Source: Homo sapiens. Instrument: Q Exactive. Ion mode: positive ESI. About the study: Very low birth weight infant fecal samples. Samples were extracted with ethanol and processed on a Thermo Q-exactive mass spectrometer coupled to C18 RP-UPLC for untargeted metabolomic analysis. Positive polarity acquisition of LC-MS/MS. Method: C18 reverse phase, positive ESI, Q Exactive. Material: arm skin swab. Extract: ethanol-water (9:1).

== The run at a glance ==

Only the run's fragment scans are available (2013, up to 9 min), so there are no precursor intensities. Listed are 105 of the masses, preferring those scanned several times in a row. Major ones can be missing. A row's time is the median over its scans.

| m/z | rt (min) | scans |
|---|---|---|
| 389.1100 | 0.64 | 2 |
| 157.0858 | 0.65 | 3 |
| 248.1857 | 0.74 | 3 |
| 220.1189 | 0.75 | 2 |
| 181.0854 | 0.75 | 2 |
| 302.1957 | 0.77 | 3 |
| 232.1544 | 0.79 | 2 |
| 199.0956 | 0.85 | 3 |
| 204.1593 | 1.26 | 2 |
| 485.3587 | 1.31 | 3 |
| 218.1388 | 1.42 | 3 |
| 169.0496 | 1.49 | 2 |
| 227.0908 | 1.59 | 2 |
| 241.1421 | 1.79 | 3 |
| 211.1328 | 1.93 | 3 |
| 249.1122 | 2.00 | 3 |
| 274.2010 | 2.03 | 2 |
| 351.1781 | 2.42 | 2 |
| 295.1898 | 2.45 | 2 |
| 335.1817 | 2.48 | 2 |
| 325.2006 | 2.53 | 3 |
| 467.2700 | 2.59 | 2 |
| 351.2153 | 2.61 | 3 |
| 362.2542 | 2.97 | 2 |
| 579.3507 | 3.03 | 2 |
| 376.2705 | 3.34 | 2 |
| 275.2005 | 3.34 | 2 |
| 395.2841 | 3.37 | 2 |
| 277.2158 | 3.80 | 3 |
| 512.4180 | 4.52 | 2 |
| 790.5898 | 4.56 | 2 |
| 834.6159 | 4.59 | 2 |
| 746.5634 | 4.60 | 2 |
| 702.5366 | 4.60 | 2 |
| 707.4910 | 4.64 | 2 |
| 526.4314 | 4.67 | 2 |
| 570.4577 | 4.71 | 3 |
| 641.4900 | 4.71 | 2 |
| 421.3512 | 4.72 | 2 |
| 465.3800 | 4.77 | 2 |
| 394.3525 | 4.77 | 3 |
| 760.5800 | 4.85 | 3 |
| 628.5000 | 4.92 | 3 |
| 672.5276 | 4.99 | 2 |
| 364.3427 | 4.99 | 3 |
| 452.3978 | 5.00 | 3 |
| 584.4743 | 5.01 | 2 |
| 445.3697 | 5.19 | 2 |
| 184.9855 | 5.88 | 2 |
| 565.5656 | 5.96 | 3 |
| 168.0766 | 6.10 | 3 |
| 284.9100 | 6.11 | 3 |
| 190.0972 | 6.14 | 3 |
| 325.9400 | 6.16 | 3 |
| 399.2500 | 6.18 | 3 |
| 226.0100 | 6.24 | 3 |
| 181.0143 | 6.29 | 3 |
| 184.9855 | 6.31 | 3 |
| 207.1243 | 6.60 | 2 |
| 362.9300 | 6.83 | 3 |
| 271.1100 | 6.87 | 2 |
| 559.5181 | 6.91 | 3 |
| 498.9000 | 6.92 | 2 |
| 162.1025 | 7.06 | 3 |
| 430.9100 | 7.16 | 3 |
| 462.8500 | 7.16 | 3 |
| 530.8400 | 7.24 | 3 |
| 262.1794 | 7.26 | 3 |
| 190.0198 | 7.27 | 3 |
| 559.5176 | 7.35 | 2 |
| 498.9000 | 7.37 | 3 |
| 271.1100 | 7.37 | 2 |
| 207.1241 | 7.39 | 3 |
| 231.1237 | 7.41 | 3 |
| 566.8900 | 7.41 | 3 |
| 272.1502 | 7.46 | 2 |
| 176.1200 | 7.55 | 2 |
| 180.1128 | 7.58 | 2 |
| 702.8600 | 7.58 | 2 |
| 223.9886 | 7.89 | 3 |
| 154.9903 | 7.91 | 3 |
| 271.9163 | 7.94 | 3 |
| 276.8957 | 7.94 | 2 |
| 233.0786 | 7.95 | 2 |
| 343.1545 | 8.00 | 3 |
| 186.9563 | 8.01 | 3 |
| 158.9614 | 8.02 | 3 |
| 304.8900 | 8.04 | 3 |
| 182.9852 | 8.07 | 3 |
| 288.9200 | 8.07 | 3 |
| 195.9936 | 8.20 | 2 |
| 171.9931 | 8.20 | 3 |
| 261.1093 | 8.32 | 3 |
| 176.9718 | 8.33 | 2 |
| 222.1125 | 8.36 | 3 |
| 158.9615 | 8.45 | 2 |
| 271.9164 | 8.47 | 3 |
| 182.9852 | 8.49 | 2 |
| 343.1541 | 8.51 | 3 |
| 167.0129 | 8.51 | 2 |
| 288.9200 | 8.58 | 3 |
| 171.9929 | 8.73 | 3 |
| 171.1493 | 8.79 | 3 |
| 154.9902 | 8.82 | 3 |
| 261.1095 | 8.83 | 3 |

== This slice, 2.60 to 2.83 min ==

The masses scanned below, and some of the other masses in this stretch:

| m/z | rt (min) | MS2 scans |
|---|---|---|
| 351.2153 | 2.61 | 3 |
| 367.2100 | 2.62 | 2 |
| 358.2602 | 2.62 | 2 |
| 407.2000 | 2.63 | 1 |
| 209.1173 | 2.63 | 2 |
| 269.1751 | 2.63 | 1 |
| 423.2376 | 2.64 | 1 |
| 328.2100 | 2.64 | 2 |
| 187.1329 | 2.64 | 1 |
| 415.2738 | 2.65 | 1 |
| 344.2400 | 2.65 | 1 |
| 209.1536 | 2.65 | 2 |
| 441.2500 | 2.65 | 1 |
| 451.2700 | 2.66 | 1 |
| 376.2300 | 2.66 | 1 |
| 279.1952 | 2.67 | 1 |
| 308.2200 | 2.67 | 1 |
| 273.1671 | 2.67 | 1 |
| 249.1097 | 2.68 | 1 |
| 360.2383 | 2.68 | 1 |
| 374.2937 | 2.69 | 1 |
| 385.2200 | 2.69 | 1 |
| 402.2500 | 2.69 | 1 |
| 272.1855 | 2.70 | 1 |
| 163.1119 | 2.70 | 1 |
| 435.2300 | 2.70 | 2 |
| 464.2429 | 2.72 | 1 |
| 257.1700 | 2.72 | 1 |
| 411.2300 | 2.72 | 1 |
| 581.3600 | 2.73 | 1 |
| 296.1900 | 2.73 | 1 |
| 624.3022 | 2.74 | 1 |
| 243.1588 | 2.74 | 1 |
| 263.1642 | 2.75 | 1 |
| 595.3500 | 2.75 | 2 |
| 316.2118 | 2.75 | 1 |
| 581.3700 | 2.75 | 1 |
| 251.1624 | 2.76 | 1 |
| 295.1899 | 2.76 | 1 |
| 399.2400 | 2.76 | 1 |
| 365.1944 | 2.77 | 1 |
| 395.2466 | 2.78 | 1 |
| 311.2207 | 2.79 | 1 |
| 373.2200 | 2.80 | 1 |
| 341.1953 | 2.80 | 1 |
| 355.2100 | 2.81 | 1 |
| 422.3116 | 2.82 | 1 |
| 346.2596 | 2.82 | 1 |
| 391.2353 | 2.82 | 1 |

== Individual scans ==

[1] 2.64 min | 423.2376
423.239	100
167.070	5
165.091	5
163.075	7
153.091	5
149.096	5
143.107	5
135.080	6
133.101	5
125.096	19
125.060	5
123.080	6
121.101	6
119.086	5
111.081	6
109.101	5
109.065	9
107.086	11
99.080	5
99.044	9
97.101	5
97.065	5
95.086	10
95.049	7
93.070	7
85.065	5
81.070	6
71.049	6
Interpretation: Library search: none. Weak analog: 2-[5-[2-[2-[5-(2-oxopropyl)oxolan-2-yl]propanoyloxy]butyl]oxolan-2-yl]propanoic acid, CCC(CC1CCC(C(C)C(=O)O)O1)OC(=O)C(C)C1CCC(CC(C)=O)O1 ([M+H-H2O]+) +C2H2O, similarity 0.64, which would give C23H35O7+. Tentative formulas, best first: C23H35O7+ 0.52. Top candidate: [M+H]+ of C23H34O7. If C23H35O7+: assigned ions: 167.070 C9H11O3+, 165.091 C10H13O2+, 163.075 C10H11O2+, 153.091 C9H13O2+, 149.096 C10H13O+, 143.107 C8H15O2+, 135.080 C9H11O+, 133.101 C10H13+, 125.060 C7H9O2+, 119.086 C9H11+, 111.081 C7H11O+, 109.101 C8H13+, 109.065 C7H9O+, 107.086 C8H11+, 99.080 C6H11O+, 99.044 C5H7O2+, 97.101 C7H13+, 97.065 C6H9O+, 95.086 C7H11+, 95.049 C6H7O+, 93.070 C7H9+, 85.065 C5H9O+, 81.070 C6H9+, 71.049 C4H7O+.

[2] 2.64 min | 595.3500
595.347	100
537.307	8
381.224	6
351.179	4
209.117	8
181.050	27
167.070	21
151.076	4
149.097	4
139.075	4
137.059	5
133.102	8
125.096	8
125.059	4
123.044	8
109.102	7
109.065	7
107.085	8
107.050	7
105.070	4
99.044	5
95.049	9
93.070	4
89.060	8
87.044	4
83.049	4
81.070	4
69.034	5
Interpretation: Ion formula probably C32H51O10+.
Ranked candidates for C32H50O10 [M+H]+: 38% 13-deoxytedanolide, CC=CC(C)C1OC1(C)C(O)C1COC(=O)C(O)C(OC)C(C)C(=O)C(C)C(O)C(C)=CC(C)C(=O)CCC(C)C1=O; 62% other
Assigned peaks: 595.347 C32H51O10+ (precursor); 537.307 C29H45O9+ (C3H6O lost); 351.179 C19H27O6+; 209.117 C12H17O3+; 181.050 C9H9O4+; 167.070 C9H11O3+; 151.076 C9H11O2+; 149.097 C10H13O+; 139.075 C8H11O2+; 137.059 C8H9O2+; 133.102 C10H13+; 125.059 C7H9O2+; 123.044 C7H7O2+; 109.102 C8H13+; 109.065 C7H9O+; 107.085 C8H11+; 107.050 C7H7O+; 105.070 C8H9+; 99.044 C5H7O2+; 95.049 C6H7O+; 93.070 C7H9+; 89.060 C4H9O2+; 87.044 C4H7O2+; 83.049 C5H7O+; 81.070 C6H9+; 69.034 C4H5O+

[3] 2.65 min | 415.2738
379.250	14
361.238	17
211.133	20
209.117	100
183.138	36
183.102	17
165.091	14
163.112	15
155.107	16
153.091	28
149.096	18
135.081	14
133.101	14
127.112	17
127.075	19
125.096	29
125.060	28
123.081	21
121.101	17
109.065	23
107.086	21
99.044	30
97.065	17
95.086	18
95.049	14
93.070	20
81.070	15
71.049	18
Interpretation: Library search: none. No confident formula. Low-mass fragments fit 133.101 C10H13+, 107.086 C8H11+, 95.086 C7H11+, 93.070 C7H9+, 81.070 C6H9+.

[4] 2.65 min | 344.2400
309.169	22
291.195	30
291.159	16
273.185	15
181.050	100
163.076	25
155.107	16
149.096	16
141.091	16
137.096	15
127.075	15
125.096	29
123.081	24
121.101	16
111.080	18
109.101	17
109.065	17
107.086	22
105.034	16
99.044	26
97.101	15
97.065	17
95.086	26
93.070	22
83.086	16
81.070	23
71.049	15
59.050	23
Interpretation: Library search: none. No confident formula. Low-mass fragments fit 109.101 C8H13+, 107.086 C8H11+, 97.101 C7H13+, 95.086 C7H11+, 93.070 C7H9+, 83.086 C6H11+, 81.070 C6H9+, 59.050 C3H7O+.

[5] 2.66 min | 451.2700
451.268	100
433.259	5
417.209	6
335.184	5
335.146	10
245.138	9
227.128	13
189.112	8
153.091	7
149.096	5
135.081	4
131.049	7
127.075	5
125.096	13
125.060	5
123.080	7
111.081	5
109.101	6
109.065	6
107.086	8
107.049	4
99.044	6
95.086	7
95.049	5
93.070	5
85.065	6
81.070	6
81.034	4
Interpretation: Ion formula probably C25H39O7+. This scan alone may not settle the call.
Assigned peaks: 451.268 C25H39O7+ (precursor); 433.259 C25H37O6+ (H2O lost); 335.184 C19H27O5+; 245.138 C12H21O5+; 227.128 C12H19O4+; 189.112 C9H17O4+; 153.091 C9H13O2+; 149.096 C10H13O+; 135.081 C9H11O+; 131.049 C9H7O+; 127.075 C7H11O2+; 125.060 C7H9O2+; 111.081 C7H11O+; 109.101 C8H13+; 109.065 C7H9O+; 107.086 C8H11+; 107.049 C7H7O+; 99.044 C5H7O2+; 95.086 C7H11+; 95.049 C6H7O+; 93.070 C7H9+; 85.065 C5H9O+; 81.070 C6H9+; 81.034 C5H5O+

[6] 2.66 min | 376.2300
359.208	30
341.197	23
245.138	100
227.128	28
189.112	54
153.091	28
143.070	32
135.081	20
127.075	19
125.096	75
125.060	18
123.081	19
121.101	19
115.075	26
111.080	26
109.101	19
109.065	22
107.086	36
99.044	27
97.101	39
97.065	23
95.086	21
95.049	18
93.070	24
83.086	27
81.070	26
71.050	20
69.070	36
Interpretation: Ion C18H34NO7+, likely [M+NH4]+ of C18H30O7; structure open. This scan alone may not settle the call.
Assigned peaks: 359.208 C18H31O7+ (NH3 lost); 341.197 C18H29O6+ (H2O + NH3 lost); 245.138 C12H21O5+; 227.128 C12H19O4+; 189.112 C9H17O4+; 153.091 C9H13O2+; 143.070 C7H11O3+; 135.081 C9H11O+; 127.075 C7H11O2+; 125.060 C7H9O2+; 115.075 C6H11O2+; 111.080 C7H11O+; 109.101 C8H13+; 109.065 C7H9O+; 107.086 C8H11+; 99.044 C5H7O2+; 97.101 C7H13+; 97.065 C6H9O+; 95.086 C7H11+; 95.049 C6H7O+; 93.070 C7H9+; 83.086 C6H11+; 81.070 C6H9+; 71.050 C4H7O+; 69.070 C5H9+

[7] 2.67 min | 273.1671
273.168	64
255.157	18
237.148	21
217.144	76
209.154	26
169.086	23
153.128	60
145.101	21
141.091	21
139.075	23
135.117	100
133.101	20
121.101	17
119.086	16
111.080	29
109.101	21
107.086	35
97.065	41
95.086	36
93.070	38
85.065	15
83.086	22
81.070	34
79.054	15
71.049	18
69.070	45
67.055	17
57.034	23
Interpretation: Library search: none. Tentative formulas, best first: C12H26NaO5+ 0.31. Precursor loses H2O to 255.157. Low-mass fragments fit 145.101 C11H13+, 135.117 C10H15+, 133.101 C10H13+, 119.086 C9H11+, 109.101 C8H13+, 107.086 C8H11+, 95.086 C7H11+, 93.070 C7H9+, 83.086 C6H11+, 81.070 C6H9+, 79.054 C6H7+, 69.070 C5H9+, 67.055 C5H7+, 57.034 C3H5O+.

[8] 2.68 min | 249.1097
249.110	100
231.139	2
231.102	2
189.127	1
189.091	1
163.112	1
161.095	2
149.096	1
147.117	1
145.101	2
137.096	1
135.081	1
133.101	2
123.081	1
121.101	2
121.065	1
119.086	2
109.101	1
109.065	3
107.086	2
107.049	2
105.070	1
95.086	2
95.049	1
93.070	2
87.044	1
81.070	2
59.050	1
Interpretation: Ion C12H18NaO4+, likely [M+Na]+ of C12H18O4; structure open. This scan alone may not settle the call.
Ranked candidates for C12H18O4 [M+Na]+: 12% C=CCC12CCC3(C)OC1(C)OOC2(C)O3; 4% Dendrodolide F, CC1CC=CC(O)CC=CC(O)CC(=O)O1; 84% other
Assigned peaks: 249.110 C12H18NaO4+ (precursor); 189.091 C12H13O2+; 163.112 C11H15O+ (CH3NaO3 lost); 161.095 C11H13O+; 149.096 C10H13O+; 147.117 C11H15+; 145.101 C11H13+; 137.096 C9H13O+; 135.081 C9H11O+; 133.101 C10H13+; 121.065 C8H9O+; 119.086 C9H11+; 109.101 C8H13+; 109.065 C7H9O+; 107.086 C8H11+; 107.049 C7H7O+; 105.070 C8H9+; 95.086 C7H11+; 95.049 C6H7O+; 93.070 C7H9+; 87.044 C4H7O2+; 81.070 C6H9+; 59.050 C3H7O+

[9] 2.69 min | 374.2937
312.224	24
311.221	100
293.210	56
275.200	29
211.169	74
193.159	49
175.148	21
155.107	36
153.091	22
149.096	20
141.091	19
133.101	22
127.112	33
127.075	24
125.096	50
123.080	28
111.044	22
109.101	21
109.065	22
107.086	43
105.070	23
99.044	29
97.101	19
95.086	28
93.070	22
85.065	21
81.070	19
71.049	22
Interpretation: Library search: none. No confident formula. Low-mass fragments fit 133.101 C10H13+, 109.101 C8H13+, 107.086 C8H11+, 105.070 C8H9+, 97.101 C7H13+, 95.086 C7H11+, 93.070 C7H9+, 81.070 C6H9+.

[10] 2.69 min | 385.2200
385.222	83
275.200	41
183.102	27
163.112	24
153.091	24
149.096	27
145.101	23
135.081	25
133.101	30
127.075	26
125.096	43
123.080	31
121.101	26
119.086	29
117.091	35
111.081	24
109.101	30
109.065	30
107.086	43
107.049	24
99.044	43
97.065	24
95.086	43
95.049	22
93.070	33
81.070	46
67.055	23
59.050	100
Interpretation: Ion formula probably C20H33O7+. This ion alone may not settle the call.
Assigned peaks: 385.222 C20H33O7+ (precursor); 275.200 C18H27O2+; 183.102 C10H15O3+; 163.112 C11H15O+; 153.091 C9H13O2+; 149.096 C10H13O+; 145.101 C11H13+; 135.081 C9H11O+; 133.101 C10H13+; 127.075 C7H11O2+; 119.086 C9H11+; 117.091 C6H13O2+; 111.081 C7H11O+; 109.101 C8H13+; 109.065 C7H9O+; 107.086 C8H11+; 107.049 C7H7O+; 99.044 C5H7O2+; 97.065 C6H9O+; 95.086 C7H11+; 95.049 C6H7O+; 93.070 C7H9+; 81.070 C6H9+; 67.055 C5H7+; 59.050 C3H7O+

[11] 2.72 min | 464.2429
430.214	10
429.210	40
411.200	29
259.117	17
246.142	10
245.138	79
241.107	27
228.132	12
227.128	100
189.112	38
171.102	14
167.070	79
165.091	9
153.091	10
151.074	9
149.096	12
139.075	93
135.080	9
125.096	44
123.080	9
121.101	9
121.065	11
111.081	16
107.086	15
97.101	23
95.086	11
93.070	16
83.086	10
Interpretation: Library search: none. No confident formula. Low-mass fragments fit 107.086 C8H11+, 97.101 C7H13+, 95.086 C7H11+, 93.070 C7H9+, 83.086 C6H11+.

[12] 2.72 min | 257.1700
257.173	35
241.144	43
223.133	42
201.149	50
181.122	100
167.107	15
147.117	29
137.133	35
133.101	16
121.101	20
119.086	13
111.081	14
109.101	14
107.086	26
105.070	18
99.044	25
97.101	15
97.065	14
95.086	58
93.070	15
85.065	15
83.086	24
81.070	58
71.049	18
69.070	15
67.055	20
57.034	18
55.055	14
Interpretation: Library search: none. No confident formula. Low-mass fragments fit 137.133 C10H17+, 109.101 C8H13+, 107.086 C8H11+, 97.101 C7H13+, 95.086 C7H11+, 93.070 C7H9+, 83.086 C6H11+, 81.070 C6H9+, 69.070 C5H9+, 67.055 C5H7+, 57.034 C3H5O+, 55.055 C4H7+.

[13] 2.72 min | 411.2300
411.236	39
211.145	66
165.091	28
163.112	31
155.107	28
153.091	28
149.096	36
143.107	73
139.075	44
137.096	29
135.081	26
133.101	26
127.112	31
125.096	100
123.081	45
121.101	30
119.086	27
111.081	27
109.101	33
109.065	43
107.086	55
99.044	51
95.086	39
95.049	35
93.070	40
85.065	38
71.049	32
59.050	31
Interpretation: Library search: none. No confident formula. Low-mass fragments fit 133.101 C10H13+, 119.086 C9H11+, 109.101 C8H13+, 107.086 C8H11+, 95.086 C7H11+, 93.070 C7H9+, 59.050 C3H7O+.

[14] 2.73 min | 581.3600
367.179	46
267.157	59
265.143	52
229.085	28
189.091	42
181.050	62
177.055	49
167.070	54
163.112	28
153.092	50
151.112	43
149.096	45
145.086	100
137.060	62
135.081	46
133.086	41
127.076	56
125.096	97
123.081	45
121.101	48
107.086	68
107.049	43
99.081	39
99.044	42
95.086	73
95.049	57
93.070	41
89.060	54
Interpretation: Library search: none. No confident formula. Low-mass fragments fit 107.086 C8H11+, 95.086 C7H11+, 93.070 C7H9+, 89.060 C4H9O2+.

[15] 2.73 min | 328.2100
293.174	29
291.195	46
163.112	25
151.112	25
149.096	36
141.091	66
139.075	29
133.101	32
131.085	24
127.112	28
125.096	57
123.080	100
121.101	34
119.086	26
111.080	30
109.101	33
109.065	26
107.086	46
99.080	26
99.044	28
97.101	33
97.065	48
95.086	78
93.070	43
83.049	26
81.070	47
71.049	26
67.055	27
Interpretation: Ion formula probably C17H30NO5+. This scan alone may not settle the call.
Assigned peaks: 293.174 C17H25O4+ (H2O + NH3 lost); 163.112 C11H15O+; 151.112 C10H15O+; 149.096 C10H13O+; 141.091 C8H13O2+; 139.075 C8H11O2+; 133.101 C10H13+; 131.085 C10H11+; 127.112 C8H15O+; 119.086 C9H11+; 111.080 C7H11O+; 109.101 C8H13+; 109.065 C7H9O+; 107.086 C8H11+; 99.080 C6H11O+; 99.044 C5H7O2+; 97.101 C7H13+; 97.065 C6H9O+; 95.086 C7H11+; 93.070 C7H9+; 83.049 C5H7O+; 81.070 C6H9+; 71.049 C4H7O+; 67.055 C5H7+

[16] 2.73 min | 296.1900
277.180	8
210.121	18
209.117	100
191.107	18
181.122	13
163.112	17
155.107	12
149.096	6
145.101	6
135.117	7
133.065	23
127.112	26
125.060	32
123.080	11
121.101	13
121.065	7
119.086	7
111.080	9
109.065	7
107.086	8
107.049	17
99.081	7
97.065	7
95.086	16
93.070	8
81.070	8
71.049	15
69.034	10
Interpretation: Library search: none. No confident formula. Low-mass fragments fit 145.101 C11H13+, 135.117 C10H15+, 119.086 C9H11+, 107.086 C8H11+, 95.086 C7H11+, 93.070 C7H9+, 81.070 C6H9+.

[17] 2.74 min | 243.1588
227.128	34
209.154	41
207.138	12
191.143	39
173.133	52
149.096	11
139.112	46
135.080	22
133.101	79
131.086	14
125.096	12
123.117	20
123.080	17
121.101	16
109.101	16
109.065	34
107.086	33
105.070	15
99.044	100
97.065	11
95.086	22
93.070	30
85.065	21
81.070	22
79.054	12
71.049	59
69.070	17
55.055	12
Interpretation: Ion C13H23O4+, likely [M+H]+ of C13H22O4; structure open.
Assigned peaks: 227.128 C12H19O4+ (CH4 lost); 207.138 C13H19O2+ (2 H2O lost); 149.096 C10H13O+; 139.112 C9H15O+; 133.101 C10H13+; 131.086 C10H11+; 123.117 C9H15+; 109.101 C8H13+; 109.065 C7H9O+; 107.086 C8H11+; 105.070 C8H9+; 99.044 C5H7O2+; 97.065 C6H9O+; 95.086 C7H11+; 93.070 C7H9+; 85.065 C5H9O+; 81.070 C6H9+; 79.054 C6H7+; 71.049 C4H7O+; 69.070 C5H9+; 55.055 C4H7+

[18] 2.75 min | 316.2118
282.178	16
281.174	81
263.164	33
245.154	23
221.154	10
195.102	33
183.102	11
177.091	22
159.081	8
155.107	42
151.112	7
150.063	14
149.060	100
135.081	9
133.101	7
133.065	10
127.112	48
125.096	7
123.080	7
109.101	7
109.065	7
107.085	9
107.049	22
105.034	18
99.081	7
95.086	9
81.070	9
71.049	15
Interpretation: Ion C16H30NO5+, likely [M+NH4]+ of C16H26O5; structure open.
Assigned peaks: 281.174 C16H25O4+ (H2O + NH3 lost); 263.164 C16H23O3+ (2 H2O + NH3 lost); 245.154 C16H21O2+; 221.154 C14H21O2+; 183.102 C10H15O3+; 159.081 C11H11O+; 155.107 C9H15O2+; 151.112 C10H15O+; 149.060 C9H9O2+; 135.081 C9H11O+; 133.101 C10H13+; 133.065 C9H9O+; 127.112 C8H15O+; 109.101 C8H13+; 109.065 C7H9O+; 107.085 C8H11+; 107.049 C7H7O+; 105.034 C7H5O+; 99.081 C6H11O+; 95.086 C7H11+; 81.070 C6H9+; 71.049 C4H7O+

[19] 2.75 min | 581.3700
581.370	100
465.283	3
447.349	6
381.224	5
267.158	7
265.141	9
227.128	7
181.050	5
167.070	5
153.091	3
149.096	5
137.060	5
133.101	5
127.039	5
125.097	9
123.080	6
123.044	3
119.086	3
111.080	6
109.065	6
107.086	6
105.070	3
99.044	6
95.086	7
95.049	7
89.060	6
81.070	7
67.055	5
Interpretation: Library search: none. No confident formula. Low-mass fragments fit 133.101 C10H13+, 119.086 C9H11+, 107.086 C8H11+, 105.070 C8H9+, 95.086 C7H11+, 89.060 C4H9O2+, 81.070 C6H9+, 67.055 C5H7+.

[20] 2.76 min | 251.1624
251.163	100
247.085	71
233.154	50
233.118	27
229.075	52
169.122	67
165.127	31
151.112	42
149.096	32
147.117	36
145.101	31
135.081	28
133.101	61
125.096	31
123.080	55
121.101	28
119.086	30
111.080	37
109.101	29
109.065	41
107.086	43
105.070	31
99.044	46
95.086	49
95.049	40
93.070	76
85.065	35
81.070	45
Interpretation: Ion C15H23O3+, likely [M+H]+ of C15H22O3; structure open.
Ranked candidates for C15H22O3 [M+H]+: 20% 2-cis,4-trans-xanthoxin, CC(C=CC12OC1(C)CC(O)CC2(C)C)=CC=O; 80% other
Assigned peaks: 251.163 C15H23O3+ (precursor); 233.154 C15H21O2+ (H2O lost); 169.122 C10H17O2+ (C5H6O lost); 165.127 C11H17O+ (C4H6O2 lost); 151.112 C10H15O+; 149.096 C10H13O+; 147.117 C11H15+; 145.101 C11H13+; 135.081 C9H11O+; 133.101 C10H13+; 119.086 C9H11+; 111.080 C7H11O+; 109.101 C8H13+; 109.065 C7H9O+; 107.086 C8H11+; 105.070 C8H9+; 99.044 C5H7O2+; 95.086 C7H11+; 95.049 C6H7O+; 93.070 C7H9+; 85.065 C5H9O+; 81.070 C6H9+

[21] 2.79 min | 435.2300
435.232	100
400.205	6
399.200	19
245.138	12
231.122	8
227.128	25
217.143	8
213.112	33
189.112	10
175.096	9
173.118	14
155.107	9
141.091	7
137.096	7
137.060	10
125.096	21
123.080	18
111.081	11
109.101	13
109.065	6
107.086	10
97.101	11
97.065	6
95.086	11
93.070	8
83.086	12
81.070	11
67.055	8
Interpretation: Ion formula probably C26H36KO3+. This ion alone may not settle the call.
Assigned peaks: 435.232 C26H36KO3+ (precursor); 173.118 C9H17O3+; 155.107 C9H15O2+; 141.091 C8H13O2+; 137.096 C9H13O+; 137.060 C8H9O2+; 111.081 C7H11O+; 109.101 C8H13+; 109.065 C7H9O+; 107.086 C8H11+; 97.101 C7H13+; 97.065 C6H9O+; 95.086 C7H11+; 93.070 C7H9+; 83.086 C6H11+; 81.070 C6H9+; 67.055 C5H7+

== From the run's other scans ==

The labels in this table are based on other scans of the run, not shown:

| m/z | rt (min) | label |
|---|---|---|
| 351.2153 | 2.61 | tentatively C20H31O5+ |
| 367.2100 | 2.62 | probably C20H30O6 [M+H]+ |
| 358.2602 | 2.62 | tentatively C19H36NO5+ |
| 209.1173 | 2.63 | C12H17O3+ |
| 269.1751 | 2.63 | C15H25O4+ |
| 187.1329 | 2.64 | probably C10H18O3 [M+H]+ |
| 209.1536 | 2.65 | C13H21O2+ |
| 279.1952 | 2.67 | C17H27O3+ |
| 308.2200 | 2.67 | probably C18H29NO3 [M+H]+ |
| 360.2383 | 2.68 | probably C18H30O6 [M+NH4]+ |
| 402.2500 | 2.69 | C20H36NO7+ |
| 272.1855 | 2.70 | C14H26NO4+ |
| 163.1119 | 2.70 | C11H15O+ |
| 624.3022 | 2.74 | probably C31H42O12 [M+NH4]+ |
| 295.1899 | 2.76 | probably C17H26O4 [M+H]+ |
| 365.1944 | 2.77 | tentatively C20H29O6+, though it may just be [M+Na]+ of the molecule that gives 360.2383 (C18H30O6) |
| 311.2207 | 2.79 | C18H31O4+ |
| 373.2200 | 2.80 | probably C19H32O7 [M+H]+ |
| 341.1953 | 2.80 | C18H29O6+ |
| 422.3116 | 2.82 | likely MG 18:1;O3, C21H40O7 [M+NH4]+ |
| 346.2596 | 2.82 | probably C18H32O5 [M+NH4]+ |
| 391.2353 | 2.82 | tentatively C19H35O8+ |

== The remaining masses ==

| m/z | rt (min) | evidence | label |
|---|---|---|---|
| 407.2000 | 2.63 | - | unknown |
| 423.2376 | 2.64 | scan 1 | unknown |
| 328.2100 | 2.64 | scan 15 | tentatively C17H30NO5+ |
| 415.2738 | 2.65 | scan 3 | unknown |
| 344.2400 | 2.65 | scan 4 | unknown |
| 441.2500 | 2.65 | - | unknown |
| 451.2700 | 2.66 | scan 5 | tentatively C25H39O7+ |
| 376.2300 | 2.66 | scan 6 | probably C18H30O7 [M+NH4]+ |
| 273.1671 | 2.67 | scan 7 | unknown |
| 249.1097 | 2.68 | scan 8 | probably C12H18O4 [M+Na]+ |
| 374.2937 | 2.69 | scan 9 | unknown |
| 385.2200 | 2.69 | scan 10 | tentatively C20H33O7+ |
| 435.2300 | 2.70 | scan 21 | tentatively C26H36KO3+ |
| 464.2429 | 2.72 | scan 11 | unknown |
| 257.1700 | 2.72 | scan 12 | unknown |
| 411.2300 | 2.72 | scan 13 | unknown |
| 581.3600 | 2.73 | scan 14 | unknown |
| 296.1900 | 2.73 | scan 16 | unknown |
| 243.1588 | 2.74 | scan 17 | probably C13H22O4 [M+H]+ |
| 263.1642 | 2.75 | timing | probably [M+H-2H2O]+ of the molecule that gives 316.2118 (C16H26O5) |
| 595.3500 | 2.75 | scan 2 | tentatively C32H51O10+ |
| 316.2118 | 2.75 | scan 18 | probably C16H26O5 [M+NH4]+ |
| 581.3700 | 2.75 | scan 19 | unknown |
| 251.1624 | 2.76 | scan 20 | probably C15H22O3 [M+H]+ |
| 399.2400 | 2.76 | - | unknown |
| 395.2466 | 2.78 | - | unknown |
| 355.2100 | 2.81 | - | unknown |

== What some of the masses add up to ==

- At 2.75 min, 2 masses probably come from one molecule, C16H26O5: 316.2118 [M+NH4]+ and 263.1642 [M+H-2H2O]+.